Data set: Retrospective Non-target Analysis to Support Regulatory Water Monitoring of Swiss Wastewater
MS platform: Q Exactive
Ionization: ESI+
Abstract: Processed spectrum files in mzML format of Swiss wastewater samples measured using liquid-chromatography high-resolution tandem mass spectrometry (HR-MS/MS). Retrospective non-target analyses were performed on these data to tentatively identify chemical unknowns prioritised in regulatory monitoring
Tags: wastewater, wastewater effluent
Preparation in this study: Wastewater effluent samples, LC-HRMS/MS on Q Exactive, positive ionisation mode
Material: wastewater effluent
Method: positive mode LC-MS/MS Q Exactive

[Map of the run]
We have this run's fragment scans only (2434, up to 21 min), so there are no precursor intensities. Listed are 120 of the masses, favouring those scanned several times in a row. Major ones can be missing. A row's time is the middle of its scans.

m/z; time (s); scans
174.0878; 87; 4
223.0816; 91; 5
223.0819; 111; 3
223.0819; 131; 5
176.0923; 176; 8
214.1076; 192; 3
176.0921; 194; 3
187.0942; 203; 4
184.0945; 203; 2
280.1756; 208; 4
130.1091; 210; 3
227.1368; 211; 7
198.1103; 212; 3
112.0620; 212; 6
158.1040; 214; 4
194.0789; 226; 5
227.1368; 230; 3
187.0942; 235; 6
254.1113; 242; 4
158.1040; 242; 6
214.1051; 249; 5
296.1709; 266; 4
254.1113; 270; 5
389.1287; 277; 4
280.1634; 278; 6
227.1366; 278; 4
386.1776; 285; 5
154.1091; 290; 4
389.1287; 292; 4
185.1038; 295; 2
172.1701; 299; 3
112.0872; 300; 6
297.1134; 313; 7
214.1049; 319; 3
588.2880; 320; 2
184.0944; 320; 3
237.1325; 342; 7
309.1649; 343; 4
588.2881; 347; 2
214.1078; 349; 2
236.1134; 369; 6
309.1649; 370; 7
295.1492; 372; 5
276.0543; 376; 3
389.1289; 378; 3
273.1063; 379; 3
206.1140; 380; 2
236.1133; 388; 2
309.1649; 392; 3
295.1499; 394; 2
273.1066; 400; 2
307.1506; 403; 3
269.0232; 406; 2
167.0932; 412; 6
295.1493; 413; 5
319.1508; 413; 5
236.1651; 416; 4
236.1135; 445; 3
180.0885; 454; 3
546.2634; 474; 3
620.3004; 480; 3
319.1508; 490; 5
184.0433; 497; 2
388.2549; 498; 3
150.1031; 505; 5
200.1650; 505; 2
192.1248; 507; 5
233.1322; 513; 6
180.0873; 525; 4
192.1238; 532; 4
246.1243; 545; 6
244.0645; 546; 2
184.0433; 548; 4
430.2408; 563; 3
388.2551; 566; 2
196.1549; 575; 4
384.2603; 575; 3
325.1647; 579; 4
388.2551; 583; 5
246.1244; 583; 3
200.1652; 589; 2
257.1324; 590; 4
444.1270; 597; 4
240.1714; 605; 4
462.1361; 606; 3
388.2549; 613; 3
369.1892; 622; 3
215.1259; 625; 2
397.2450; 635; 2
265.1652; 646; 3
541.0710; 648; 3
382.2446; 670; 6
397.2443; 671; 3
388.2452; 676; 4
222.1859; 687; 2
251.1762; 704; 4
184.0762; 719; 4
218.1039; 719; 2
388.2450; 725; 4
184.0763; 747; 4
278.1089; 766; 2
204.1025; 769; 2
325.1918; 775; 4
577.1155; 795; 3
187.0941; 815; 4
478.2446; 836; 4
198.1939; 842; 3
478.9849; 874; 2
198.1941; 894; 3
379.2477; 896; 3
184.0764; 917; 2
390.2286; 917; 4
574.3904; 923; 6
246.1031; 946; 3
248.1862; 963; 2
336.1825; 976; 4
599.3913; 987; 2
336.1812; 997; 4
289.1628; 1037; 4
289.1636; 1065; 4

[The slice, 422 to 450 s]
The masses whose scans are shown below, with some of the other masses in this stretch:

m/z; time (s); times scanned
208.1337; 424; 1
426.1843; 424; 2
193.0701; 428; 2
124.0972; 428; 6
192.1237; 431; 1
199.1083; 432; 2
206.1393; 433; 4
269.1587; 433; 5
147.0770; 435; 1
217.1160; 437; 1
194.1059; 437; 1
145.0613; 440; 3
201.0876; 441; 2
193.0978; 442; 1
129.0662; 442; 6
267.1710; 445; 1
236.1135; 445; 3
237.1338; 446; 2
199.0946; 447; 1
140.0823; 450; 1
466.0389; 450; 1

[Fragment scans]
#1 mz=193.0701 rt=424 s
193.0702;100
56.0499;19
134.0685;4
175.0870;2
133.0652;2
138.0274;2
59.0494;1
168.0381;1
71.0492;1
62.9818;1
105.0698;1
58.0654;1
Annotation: Fragments with one fitting formula: 71.0492 C4H7O+, 59.0494 C3H7O+, 56.0499 C3H6N+.

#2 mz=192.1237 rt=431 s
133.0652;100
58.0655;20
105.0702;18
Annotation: Tentative composition C8H18NO4+. This spectrum alone may not be enough to confirm it.

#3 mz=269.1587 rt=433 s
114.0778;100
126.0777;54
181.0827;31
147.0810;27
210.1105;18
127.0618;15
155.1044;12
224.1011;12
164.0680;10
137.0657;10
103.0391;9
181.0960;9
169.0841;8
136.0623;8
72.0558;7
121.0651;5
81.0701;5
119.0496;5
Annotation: Neutral losses: C2H7N to 224.1011. Fragments with one fitting formula: 121.0651 C8H9O+, 72.0558 C2H6N3+.

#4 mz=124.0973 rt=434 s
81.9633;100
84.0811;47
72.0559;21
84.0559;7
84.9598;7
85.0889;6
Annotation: Unassigned.

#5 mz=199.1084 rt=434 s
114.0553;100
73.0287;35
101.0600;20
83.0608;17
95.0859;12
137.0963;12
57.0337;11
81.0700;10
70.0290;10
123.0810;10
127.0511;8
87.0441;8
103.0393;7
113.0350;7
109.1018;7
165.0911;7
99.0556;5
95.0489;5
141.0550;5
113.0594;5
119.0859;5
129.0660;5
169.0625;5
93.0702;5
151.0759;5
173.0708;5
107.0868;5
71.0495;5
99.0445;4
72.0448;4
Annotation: Tentative composition C9H15N2O3+. (p = 0.84).
Peak assignments:
  57.0337 C3H5O+
  70.0290 C3H4NO+
  71.0495 C4H7O+
  72.0448 C3H6NO+
  73.0287 C3H5O2+
  81.0700 C6H9+
  83.0608 C4H7N2+
  87.0441 C4H7O2+
  93.0702 C7H9+
  95.0489 C6H7O+
  95.0859 C7H11+
  99.0445 C5H7O2+
  99.0556 C4H7N2O+
  101.0600 C5H9O2+
  103.0393 C4H7O3+
  107.0868 C8H11+
  109.1018 C8H13+
  113.0350 C4H5N2O2+
  113.0594 C6H9O2+
  114.0553 C5H8NO2+
  123.0810 C8H11O+
  127.0511 C5H7N2O2+
  129.0660 C5H9N2O2+
  141.0550 C7H9O3+

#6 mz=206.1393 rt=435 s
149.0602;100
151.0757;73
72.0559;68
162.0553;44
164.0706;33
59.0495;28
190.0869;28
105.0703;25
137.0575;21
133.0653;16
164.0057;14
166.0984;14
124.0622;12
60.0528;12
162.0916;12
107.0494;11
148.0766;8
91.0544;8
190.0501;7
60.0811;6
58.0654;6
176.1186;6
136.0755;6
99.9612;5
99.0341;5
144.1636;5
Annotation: Tentative composition C9H20NO4+. This spectrum alone may not be enough to confirm it. Some main peaks are unassigned, so the spectrum may be mixed.

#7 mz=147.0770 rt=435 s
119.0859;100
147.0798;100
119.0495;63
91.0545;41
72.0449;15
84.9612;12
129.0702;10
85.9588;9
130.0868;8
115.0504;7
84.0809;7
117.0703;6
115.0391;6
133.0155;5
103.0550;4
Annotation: Neutral losses: C2H5NO2 to 72.0449. Fragments with one fitting formula: 115.0504 C4H7N2O2+, 115.0391 C5H7O3+, 84.0809 C5H10N+, 72.0449 C3H6NO+.

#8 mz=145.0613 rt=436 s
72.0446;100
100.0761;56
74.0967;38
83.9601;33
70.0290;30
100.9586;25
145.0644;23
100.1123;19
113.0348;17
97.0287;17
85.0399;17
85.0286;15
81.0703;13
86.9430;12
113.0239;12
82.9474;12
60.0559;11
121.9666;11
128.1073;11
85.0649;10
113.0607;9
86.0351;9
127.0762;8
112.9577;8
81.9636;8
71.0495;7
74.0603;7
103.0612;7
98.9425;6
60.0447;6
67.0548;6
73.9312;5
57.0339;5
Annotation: Tentative composition C5H9N2O3+. A better scan would help confirm this.

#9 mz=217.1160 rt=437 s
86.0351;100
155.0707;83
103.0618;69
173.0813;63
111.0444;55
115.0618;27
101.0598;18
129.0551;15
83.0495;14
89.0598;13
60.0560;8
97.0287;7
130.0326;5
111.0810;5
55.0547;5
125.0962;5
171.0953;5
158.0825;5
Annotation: Fragments with one fitting formula: 89.0598 C4H9O2+.

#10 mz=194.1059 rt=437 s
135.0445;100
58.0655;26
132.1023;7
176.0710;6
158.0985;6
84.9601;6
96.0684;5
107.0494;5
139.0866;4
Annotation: Fragments with one fitting formula: 58.0655 C3H8N+.

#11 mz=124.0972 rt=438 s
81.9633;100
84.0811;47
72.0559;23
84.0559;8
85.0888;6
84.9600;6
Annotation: Not annotated.

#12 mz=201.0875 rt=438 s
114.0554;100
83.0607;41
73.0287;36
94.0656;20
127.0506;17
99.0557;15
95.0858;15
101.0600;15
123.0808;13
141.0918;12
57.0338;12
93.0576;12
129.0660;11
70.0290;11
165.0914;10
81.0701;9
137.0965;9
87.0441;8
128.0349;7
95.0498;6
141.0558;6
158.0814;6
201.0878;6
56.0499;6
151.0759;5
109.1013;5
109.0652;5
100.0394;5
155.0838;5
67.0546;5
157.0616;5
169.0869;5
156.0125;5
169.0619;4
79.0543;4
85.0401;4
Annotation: Ion formula C8H13N2O4+; adduct and structure open. (p = 1.00).
Peak assignments:
  56.0499 C3H6N+
  57.0338 C3H5O+
  67.0546 C5H7+
  70.0290 C3H4NO+
  73.0287 C3H5O2+
  79.0543 C6H7+
  81.0701 C6H9+
  83.0607 C4H7N2+
  85.0401 C3H5N2O+
  87.0441 C4H7O2+
  93.0576 C6H7N+•
  94.0656 C6H8N+
  95.0498 C6H7O+
  95.0858 C7H11+
  99.0557 C4H7N2O+
  100.0394 C4H6NO2+
  101.0600 C5H9O2+
  109.0652 C7H9O+
  114.0554 C5H8NO2+
  127.0506 C5H7N2O2+
  128.0349 C5H6NO3+
  129.0660 C5H9N2O2+
  141.0558 C7H9O3+
  157.0616 C6H9N2O3+
  158.0814 C7H12NO3+
  169.0619 C7H9N2O3+
  201.0878 C8H13N2O4+ (precursor)

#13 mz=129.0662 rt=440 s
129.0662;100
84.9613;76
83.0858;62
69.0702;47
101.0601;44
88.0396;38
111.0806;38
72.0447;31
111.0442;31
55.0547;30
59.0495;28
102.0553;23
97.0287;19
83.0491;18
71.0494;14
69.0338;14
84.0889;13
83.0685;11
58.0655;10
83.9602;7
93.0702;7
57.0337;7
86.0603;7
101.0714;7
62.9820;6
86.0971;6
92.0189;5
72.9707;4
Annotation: Ion formula C5H9N2O2+; adduct and structure open.

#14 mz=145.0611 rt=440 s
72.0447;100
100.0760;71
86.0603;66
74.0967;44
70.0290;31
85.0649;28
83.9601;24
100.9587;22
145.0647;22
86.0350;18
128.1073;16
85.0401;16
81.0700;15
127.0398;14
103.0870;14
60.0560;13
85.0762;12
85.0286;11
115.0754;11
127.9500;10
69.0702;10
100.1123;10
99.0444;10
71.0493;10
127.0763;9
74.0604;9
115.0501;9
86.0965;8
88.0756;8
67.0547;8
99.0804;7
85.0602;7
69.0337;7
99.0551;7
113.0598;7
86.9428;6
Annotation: Tentative composition C5H9N2O3+.

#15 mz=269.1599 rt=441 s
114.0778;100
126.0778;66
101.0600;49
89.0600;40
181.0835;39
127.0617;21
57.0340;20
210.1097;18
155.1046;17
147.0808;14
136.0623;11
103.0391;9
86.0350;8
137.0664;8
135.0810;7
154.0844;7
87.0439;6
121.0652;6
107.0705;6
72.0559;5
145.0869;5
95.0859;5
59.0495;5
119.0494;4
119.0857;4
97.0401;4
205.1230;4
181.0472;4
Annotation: Ion formula C11H25O7+; adduct and structure open. A better scan would help confirm this. Some main peaks are unassigned, so the spectrum may be mixed.

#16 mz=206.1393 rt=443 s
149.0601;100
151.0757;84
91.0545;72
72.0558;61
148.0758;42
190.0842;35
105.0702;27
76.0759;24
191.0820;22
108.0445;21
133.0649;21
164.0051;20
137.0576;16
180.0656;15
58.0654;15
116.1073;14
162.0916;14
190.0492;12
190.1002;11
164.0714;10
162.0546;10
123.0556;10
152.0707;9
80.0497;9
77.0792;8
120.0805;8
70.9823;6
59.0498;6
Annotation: Tentative composition C9H20NO4+. This spectrum alone may not be enough to confirm it. Some main peaks are unassigned, so the spectrum may be mixed.

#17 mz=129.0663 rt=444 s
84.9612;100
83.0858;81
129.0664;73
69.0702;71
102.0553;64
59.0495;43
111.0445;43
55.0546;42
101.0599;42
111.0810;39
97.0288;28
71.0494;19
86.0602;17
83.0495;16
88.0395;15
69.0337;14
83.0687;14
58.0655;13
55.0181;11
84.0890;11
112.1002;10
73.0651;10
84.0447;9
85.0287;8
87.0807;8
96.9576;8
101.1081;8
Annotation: Ion formula C5H9N2O2+; adduct and structure open.

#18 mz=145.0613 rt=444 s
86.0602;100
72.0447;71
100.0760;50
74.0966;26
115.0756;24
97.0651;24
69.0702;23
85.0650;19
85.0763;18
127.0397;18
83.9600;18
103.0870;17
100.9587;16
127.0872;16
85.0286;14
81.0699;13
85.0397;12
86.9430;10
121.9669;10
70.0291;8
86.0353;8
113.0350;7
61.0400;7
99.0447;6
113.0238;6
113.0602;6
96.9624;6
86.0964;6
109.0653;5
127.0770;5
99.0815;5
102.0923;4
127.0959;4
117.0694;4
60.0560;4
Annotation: Tentative composition C5H9N2O3+.

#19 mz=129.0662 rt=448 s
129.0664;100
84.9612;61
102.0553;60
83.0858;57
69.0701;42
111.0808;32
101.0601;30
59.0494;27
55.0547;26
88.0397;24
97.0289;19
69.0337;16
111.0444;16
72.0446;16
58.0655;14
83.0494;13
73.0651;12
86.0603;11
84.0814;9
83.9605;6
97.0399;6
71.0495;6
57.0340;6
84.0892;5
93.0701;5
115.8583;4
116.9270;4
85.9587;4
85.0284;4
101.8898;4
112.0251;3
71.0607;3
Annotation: Ion formula C5H9N2O2+; adduct and structure open.

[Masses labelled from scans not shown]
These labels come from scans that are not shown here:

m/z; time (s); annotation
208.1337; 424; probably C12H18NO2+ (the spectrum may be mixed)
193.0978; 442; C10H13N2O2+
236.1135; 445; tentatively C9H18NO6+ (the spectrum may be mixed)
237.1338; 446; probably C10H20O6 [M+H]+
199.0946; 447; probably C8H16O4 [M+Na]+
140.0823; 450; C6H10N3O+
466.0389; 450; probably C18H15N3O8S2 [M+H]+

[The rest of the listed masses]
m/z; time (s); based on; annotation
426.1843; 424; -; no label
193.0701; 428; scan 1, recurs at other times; no label (perhaps background, or a peak's tail)
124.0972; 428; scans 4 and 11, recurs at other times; no label (perhaps background, or a peak's tail)
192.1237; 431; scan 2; tentatively C8H18NO4+
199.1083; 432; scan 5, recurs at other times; tentatively C9H15N2O3+ (perhaps background, or a peak's tail)
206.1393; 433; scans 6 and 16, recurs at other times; tentatively C9H20NO4+ (the spectrum may be mixed) (perhaps background, or a peak's tail)
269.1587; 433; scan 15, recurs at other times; probably C11H25O7+ (the spectrum may be mixed) (perhaps background, or a peak's tail)
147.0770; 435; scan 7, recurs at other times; no label (perhaps background, or a peak's tail)
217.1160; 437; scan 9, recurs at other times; no label (perhaps background, or a peak's tail)
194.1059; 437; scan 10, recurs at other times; no label (perhaps background, or a peak's tail)
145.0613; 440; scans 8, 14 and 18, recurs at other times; tentatively C5H9N2O3+ (perhaps background, or a peak's tail)
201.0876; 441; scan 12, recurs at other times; C8H13N2O4+ (perhaps background, or a peak's tail)
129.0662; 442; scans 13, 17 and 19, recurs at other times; probably C5H9N2O2+ (perhaps background, or a peak's tail)
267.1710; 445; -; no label